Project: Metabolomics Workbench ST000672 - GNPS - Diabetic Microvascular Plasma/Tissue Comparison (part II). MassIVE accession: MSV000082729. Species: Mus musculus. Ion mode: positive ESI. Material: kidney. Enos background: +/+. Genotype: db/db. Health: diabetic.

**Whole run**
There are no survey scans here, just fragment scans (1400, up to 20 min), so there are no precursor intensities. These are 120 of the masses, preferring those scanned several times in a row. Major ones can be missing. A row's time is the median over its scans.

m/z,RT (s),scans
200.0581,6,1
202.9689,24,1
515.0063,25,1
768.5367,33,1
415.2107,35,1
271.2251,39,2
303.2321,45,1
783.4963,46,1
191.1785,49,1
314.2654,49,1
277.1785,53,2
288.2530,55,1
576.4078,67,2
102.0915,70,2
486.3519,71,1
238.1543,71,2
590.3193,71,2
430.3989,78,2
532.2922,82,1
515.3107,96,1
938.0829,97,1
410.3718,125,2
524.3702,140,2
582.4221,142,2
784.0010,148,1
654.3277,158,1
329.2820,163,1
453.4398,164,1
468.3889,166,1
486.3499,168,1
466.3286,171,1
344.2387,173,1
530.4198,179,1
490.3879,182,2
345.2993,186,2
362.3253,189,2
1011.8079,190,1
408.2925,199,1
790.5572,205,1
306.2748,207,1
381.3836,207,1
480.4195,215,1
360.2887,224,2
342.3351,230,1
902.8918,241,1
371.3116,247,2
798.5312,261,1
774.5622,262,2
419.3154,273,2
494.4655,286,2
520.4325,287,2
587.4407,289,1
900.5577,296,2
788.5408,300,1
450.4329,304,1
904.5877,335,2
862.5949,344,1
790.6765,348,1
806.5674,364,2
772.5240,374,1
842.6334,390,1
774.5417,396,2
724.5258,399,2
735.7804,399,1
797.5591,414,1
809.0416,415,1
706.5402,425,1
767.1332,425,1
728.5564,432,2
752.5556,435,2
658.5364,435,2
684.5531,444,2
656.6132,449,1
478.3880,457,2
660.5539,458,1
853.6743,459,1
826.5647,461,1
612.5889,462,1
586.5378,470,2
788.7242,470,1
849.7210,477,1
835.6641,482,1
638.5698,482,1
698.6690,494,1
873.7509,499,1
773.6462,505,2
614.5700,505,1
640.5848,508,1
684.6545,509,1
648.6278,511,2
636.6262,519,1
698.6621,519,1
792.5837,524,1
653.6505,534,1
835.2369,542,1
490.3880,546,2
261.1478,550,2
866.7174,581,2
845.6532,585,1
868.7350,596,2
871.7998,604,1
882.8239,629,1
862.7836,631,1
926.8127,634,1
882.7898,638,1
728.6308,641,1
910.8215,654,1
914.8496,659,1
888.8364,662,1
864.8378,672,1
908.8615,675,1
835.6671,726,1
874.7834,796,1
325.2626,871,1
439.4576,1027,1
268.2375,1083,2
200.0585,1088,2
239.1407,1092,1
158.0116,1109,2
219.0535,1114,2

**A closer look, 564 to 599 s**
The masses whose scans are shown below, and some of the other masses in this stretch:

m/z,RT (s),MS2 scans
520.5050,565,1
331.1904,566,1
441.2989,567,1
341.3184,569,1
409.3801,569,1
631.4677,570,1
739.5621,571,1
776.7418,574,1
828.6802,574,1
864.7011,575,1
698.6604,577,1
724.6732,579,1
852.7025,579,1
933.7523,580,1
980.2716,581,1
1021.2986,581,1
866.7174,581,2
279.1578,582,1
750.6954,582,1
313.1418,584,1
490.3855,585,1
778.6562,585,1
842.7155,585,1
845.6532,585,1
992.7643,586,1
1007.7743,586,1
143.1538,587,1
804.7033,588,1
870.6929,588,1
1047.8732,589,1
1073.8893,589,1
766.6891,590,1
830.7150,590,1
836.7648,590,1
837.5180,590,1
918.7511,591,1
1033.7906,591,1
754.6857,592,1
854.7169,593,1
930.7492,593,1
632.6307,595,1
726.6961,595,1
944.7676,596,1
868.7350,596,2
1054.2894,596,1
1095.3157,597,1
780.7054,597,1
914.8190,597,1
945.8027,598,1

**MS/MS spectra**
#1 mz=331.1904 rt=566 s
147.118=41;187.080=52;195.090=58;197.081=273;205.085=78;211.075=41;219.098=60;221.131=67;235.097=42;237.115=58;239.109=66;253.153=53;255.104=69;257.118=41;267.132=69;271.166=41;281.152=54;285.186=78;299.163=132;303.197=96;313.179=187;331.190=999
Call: Ion C20H27O4+, likely [M+H]+ of C20H26O4; structure open. Estimated probability 0.76.
Assigned peaks: 331.190: C20H27O4+ (precursor) | 313.179: C20H25O3+ (loss of H2O) | 303.197: C19H27O3+ (loss of CO) | 299.163: C19H23O3+ (loss of CH4O) | 285.186: C19H25O2+ (loss of CH2O2) | 257.118: C16H17O3+ (loss of C4H10O) | 235.097: C13H15O4+ (loss of C7H12) | 205.085: C12H13O3+ (loss of C8H14O) | 197.081: C10H13O4+ (loss of C10H14) | 147.118: C11H15+ (loss of C9H12O4)

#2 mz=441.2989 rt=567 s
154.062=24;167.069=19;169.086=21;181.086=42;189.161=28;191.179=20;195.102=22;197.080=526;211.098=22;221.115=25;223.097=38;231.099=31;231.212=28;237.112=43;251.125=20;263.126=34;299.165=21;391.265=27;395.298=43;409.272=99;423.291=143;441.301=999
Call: Best ion formula, uncertain: C28H41O4+. Estimated probability 0.53.
Assigned peaks: 441.301: C28H41O4+ (precursor) | 423.291: C28H39O3+ (loss of H2O) | 409.272: C27H37O3+ (loss of CH4O) | 395.298: C27H39O2+ (loss of CH2O2) | 391.265: C27H35O2+ | 299.165: C19H23O3+ (loss of C9H18O) | 263.126: C15H19O4+ (loss of C13H22) | 237.112: C13H17O4+ | 231.212: C17H27+ | 223.097: C12H15O4+ | 211.098: C11H15O4+ | 197.080: C10H13O4+ | 195.102: C11H15O3+ | 181.086: C10H13O3+

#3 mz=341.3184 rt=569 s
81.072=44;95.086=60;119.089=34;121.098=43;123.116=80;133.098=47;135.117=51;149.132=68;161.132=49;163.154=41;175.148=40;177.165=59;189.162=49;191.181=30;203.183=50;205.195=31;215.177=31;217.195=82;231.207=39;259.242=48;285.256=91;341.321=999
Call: Ion formula C25H41+; adduct and structure open. Estimated probability 1.00.
Assigned peaks: 341.321: C25H41+ (precursor) | 285.256: C21H33+ (loss of C4H8) | 259.242: C19H31+ (loss of C6H10) | 217.195: C16H25+ (loss of C9H16) | 205.195: C15H25+ (loss of C10H16) | 177.165: C13H21+ (loss of C12H20) | 175.148: C13H19+ (loss of C12H22) | 161.132: C12H17+ (loss of C13H24) | 149.132: C11H17+ (loss of C14H24) | 135.117: C10H15+ | 123.116: C9H15+ | 95.086: C7H11+

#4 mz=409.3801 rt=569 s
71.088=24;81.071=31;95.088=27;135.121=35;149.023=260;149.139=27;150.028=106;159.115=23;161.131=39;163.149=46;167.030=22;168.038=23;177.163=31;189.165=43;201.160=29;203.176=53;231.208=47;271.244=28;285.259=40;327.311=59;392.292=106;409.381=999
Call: Low-mass fragments fit 163.149 C12H19+, 81.071 C6H9+. Formula: undetermined. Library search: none.

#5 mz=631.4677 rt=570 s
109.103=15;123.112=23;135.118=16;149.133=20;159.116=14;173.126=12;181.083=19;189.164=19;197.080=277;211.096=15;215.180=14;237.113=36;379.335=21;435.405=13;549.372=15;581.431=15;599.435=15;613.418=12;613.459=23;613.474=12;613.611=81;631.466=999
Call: Low-mass fragments fit 149.133 C11H17+, 135.118 C10H15+. Candidate ion formulas, none certain: C37H63N2O6+, score 0.37. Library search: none.

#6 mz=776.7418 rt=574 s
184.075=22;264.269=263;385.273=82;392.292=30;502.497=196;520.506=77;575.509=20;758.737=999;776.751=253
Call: [M+H]+ of C50H97NO4; a weak lead is CCCCCCCCCCCCCC=CC(O)C(COC(=O)CCCCCCCCCCCCCCC)NC(=O)CCCCCCCCCCCCCCC or something close to it. Estimated probability 0.69. Likely class: Fatty Acyls.
Assigned peaks: 776.751: C50H98NO4+ (precursor) | 758.737: C50H96NO3+ (loss of H2O) | 520.506: C34H66NO2+ | 502.497: C34H64NO+ | 264.269: C18H34N+

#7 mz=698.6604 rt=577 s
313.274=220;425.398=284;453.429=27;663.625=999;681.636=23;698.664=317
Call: [M+NH4]+ of DG 16:0_24:0, C43H84O5 (rule-based lipid annotation).
Assigned peaks: 698.664: C43H88NO5+ (precursor) | 663.625: C43H83O4+ (loss of H2O + NH3) | 425.398: C27H53O3+ | 313.274: C19H37O3+

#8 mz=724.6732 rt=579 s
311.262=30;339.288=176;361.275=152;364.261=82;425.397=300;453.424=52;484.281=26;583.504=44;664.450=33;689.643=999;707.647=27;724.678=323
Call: Ion C45H90NO5+, likely [M+NH4]+ of C45H86O5; structure open. Estimated probability 0.97. Likely class: Glycerolipids.
Assigned peaks: 724.678: C45H90NO5+ (precursor) | 689.643: C45H85O4+ (loss of H2O + NH3) | 425.397: C27H53O3+ | 361.275: C23H37O3+ | 339.288: C21H39O3+

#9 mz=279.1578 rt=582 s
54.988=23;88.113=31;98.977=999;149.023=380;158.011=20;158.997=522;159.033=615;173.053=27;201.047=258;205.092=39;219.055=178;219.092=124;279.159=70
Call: Likely calcium adduct ion: CaC10H27N2O4+. Estimated probability 0.73.

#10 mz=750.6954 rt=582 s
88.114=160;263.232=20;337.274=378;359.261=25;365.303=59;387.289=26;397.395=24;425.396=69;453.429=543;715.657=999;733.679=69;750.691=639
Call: Ion formula C47H92NO5+; adduct and structure open. Estimated probability 1.00. Likely class: Glycerolipids.
Assigned peaks: 750.691: C47H92NO5+ (precursor) | 715.657: C47H87O4+ (loss of H2O + NH3) | 453.429: C29H57O3+ | 365.303: C23H41O3+ | 337.274: C21H37O3+

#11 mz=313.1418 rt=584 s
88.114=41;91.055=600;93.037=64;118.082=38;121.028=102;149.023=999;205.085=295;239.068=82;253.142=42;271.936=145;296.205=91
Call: Likely Benzyl butyl phthalate, CCCCOC(=O)c1ccccc1C(=O)OCc1ccccc1 or a close isomer (C19H20O4, [M+H]+). Estimated probability 0.80. Likely class: Benzene and substituted derivatives.
Candidates for C19H20O4 [M+H]+, with the chance of each: Benzyl butyl phthalate, CCCCOC(=O)c1ccccc1C(=O)OCc1ccccc1, p=44% | not listed, p=56%
Assigned peaks: 205.085: C12H13O3+ (loss of C7H8O) | 149.023: C8H5O3+ (loss of C11H16O) | 121.028: C7H5O2+ (loss of C12H16O2) | 91.055: C7H7+

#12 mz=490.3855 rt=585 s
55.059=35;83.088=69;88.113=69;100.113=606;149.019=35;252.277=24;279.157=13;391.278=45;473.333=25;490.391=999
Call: Ion C30H52NO4+, likely [M+H]+ of C30H51NO4; structure open. A better scan would help confirm this. Estimated probability 0.72.
Assigned peaks: 490.391: C30H52NO4+ (precursor) | 100.113: C6H14N+ | 88.113: C5H14N+

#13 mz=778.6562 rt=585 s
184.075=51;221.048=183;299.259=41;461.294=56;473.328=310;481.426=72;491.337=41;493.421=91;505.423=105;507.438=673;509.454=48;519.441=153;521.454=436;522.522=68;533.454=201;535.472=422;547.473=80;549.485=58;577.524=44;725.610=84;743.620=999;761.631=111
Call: Mass differences fit NH3 to 761.631, H2O + NH3 to 743.620. Formula: undetermined. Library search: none.

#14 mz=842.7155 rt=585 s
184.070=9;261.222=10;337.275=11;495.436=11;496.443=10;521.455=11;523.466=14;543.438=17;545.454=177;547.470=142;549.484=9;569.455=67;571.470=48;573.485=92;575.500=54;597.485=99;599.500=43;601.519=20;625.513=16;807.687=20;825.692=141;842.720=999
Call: Ion C53H96NO6+, likely [M+NH4]+ of C53H92O6; structure open. Estimated probability 0.99. Likely class: Glycerolipids.
Assigned peaks: 842.720: C53H96NO6+ (precursor) | 825.692: C53H93O6+ (loss of NH3) | 807.687: C53H91O5+ (loss of H2O + NH3) | 601.519: C39H69O4+ | 599.500: C39H67O4+ | 597.485: C39H65O4+ | 573.485: C37H65O4+ | 571.470: C37H63O4+ | 569.455: C37H61O4+ | 547.470: C35H63O4+ | 545.454: C35H61O4+ | 543.438: C35H59O4+ | 521.455: C33H61O4+ | 337.275: C21H37O3+ | 261.222: C18H29O+

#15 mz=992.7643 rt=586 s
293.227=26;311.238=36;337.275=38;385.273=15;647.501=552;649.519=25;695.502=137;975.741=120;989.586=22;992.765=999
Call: [M+NH4]+ of TG 62:14, C65H98O6 (rule-based lipid annotation).
Assigned peaks: 992.765: C65H102NO6+ (precursor) | 975.741: C65H99O6+ (loss of NH3) | 695.502: C47H67O4+ | 649.519: C43H69O4+ | 647.501: C43H67O4+ | 337.275: C21H37O3+ | 311.238: C22H31O+ | 293.227: C22H29+

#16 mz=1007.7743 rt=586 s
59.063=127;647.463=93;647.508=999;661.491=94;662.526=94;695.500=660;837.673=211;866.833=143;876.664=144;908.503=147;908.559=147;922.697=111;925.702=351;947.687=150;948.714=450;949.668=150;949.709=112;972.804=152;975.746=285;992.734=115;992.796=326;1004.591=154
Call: Best ion formula, uncertain: C65H103N2O6+. Another ion of the same compound would help confirm this. Estimated probability 0.56.
Assigned peaks: 949.709: C61H93N2O6+ (loss of C4H10) | 948.714: C62H94NO6+ (loss of C3H9N) | 922.697: C60H92NO6+ (loss of C5H11N) | 876.664: C62H86NO2+ | 661.491: C42H65N2O4+ | 647.463: C42H63O5+

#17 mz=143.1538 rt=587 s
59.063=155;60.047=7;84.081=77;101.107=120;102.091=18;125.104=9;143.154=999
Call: Ion C8H19N2+, likely [M+H]+ of C8H18N2; structure open. Estimated probability 0.87. Likely class: Organonitrogen compounds.
Candidates for C8H18N2 [M+H]+, with the chance of each: N,N'-di(propan-2-yl)ethene-1,2-diamine, CC(C)NC=CNC(C)C, p=6% | N,N'-di(propan-2-yl)ethanimidamide, CC(=NC(C)C)NC(C)C, p=6% | not listed, p=88%
Assigned peaks: 143.154: C8H19N2+ (precursor) | 101.107: C5H13N2+ (loss of C3H6) | 84.081: C5H10N+ (loss of C3H9N)

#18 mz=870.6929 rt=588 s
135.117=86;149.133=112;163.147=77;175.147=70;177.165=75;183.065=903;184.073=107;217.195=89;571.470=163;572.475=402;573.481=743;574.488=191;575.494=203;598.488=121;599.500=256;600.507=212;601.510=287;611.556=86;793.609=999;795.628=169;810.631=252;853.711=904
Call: Low-mass fragments fit 149.133 C11H17+, 135.117 C10H15+. Formula: undetermined. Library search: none.

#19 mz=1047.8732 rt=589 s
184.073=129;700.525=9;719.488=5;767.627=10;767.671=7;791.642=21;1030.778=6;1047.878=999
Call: Best ion formula, uncertain: C63H120N2O7P+. Estimated probability 0.64.
Assigned peaks: 1047.878: C63H120N2O7P+ (precursor) | 791.642: C47H88N2O5P+ | 767.627: C46H88O6P+ | 700.525: C39H75NO7P+ | 184.073: C5H15NO4P+

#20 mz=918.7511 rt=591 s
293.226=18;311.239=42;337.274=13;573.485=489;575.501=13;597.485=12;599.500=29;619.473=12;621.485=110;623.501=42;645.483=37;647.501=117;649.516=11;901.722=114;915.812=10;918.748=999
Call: Ion formula C59H100NO6+; adduct and structure open. Estimated probability 0.99. Likely class: Glycerolipids.
Assigned peaks: 918.748: C59H100NO6+ (precursor) | 647.501: C43H67O4+ | 623.501: C41H67O4+ | 621.485: C41H65O4+ | 573.485: C37H65O4+ | 311.239: C22H31O+

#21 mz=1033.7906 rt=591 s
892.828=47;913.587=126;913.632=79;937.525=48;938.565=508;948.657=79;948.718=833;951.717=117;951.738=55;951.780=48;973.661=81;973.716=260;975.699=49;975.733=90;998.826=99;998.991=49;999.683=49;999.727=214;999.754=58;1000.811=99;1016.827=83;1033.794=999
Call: Best ion formula, uncertain: C67H105N2O6+. Another ion of the same compound would help confirm this. Estimated probability 0.81.
Assigned peaks: 1033.794: C67H105N2O6+ (precursor) | 999.754: C66H99N2O5+ | 975.733: C64H97NO6+• | 973.716: C64H95NO6+• | 951.780: C64H103O5+ (loss of C3H2N2O) | 948.718: C66H94NO3+

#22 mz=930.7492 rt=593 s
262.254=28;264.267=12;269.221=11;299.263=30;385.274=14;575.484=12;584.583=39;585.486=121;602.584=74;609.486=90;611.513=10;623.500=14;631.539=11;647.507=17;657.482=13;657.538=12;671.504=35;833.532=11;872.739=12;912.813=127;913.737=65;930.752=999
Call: Ion formula C60H100NO6+; adduct and structure open. Estimated probability 0.93. Likely class: Glycerolipids.
Assigned peaks: 930.752: C60H100NO6+ (precursor) | 671.504: C45H67O4+ | 647.507: C43H67O4+ | 623.500: C41H67O4+ | 609.486: C40H65O4+ | 602.584: C40H76NO2+ | 585.486: C38H65O4+ | 575.484: C40H63O2+ | 385.274: C25H37O3+ | 299.263: C21H33N+• | 264.267: C18H34N+ | 262.254: C18H32N+

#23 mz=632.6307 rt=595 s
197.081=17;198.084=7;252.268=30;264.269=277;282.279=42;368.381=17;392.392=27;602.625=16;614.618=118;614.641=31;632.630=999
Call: Fragments are those of a ceramide. Mass fits Cer 18:1;O2/24:0, C42H83NO3, as [M+H-H2O]+. Double-bond positions are not determined.
Assigned peaks: 632.630: C42H82NO2+ (precursor) | 602.625: C41H80NO+ (loss of CH2O) | 282.279: C18H36NO+ | 264.269: C18H34N+ | 252.268: C17H34N+

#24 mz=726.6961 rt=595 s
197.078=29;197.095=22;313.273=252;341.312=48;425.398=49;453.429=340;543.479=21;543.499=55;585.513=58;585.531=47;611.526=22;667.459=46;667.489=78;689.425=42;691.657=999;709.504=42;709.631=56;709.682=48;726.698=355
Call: The fragments point to diacylglycerol: DG 16:0_26:0, C45H88O5, [M+NH4]+.
Assigned peaks: 726.698: C45H92NO5+ (precursor) | 691.657: C45H87O4+ (loss of H2O + NH3) | 543.499: C33H67O5+ (loss of C12H25N) | 453.429: C29H57O3+ | 425.398: C27H53O3+ | 313.273: C19H37O3+

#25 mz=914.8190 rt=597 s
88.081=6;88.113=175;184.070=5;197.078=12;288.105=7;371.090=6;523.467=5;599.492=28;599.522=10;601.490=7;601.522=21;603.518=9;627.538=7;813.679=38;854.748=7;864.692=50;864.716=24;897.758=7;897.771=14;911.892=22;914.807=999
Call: Ion formula C58H108NO6+; adduct and structure open. A better scan would help confirm this. Estimated probability 0.91.
Assigned peaks: 627.538: C41H71O4+ | 601.522: C39H69O4+ | 599.522: C36H71O6+ | 599.492: C38H65NO4+•

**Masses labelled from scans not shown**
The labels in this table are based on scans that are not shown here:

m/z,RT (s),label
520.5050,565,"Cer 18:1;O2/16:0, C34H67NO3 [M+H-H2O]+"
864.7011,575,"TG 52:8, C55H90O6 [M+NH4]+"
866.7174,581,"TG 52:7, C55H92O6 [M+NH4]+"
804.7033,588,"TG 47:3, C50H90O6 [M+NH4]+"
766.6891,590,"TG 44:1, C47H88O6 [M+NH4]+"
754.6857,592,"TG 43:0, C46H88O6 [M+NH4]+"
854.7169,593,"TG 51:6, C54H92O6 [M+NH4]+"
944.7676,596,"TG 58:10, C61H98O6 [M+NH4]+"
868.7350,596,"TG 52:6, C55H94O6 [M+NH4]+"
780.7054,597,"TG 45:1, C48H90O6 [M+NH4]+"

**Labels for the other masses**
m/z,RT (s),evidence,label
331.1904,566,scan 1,probably C20H26O4 [M+H]+
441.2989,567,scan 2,tentatively C28H41O4+
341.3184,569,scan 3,C25H41+
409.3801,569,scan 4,unlabelled
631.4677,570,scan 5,unlabelled
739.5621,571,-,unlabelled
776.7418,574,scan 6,"tentatively CCCCCCCCCCCCCC=CC(O)C(COC(=O)CCCCCCCCCCCCCCC)NC(=O)CCCCCCCCCCCCCCC or an isomer, C50H97NO4 [M+H]+"
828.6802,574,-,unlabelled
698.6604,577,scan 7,"DG 16:0_24:0, C43H84O5 [M+NH4]+"
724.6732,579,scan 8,probably C45H86O5 [M+NH4]+
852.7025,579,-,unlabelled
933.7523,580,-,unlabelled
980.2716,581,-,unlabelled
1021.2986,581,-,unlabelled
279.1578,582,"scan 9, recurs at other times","probably a calcium adduct ion (perhaps background, or a peak's tail)"
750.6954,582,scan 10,C47H92NO5+
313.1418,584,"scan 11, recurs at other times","likely Benzyl butyl phthalate or an isomer, C19H20O4 [M+H]+, usually a lab contaminant (perhaps background, or a peak's tail)"
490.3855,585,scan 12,probably C30H51NO4 [M+H]+
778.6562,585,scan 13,unlabelled
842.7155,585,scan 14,probably C53H92O6 [M+NH4]+
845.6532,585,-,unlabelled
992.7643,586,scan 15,"TG 62:14, C65H98O6 [M+NH4]+"
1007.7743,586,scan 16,tentatively C65H103N2O6+
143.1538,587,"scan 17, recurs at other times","probably C8H18N2 [M+H]+ (perhaps background, or a peak's tail)"
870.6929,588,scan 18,unlabelled
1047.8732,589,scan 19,tentatively C63H120N2O7P+
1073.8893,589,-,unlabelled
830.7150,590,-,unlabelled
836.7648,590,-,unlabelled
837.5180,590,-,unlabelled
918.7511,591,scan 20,C59H100NO6+
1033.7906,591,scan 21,tentatively C67H105N2O6+
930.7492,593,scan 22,C60H100NO6+
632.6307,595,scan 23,"Cer 18:1;O2/24:0, C42H83NO3 [M+H-H2O]+"
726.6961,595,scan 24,"DG 16:0_26:0, C45H88O5 [M+NH4]+"
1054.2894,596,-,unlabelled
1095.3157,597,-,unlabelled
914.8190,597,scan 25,probably C58H108NO6+
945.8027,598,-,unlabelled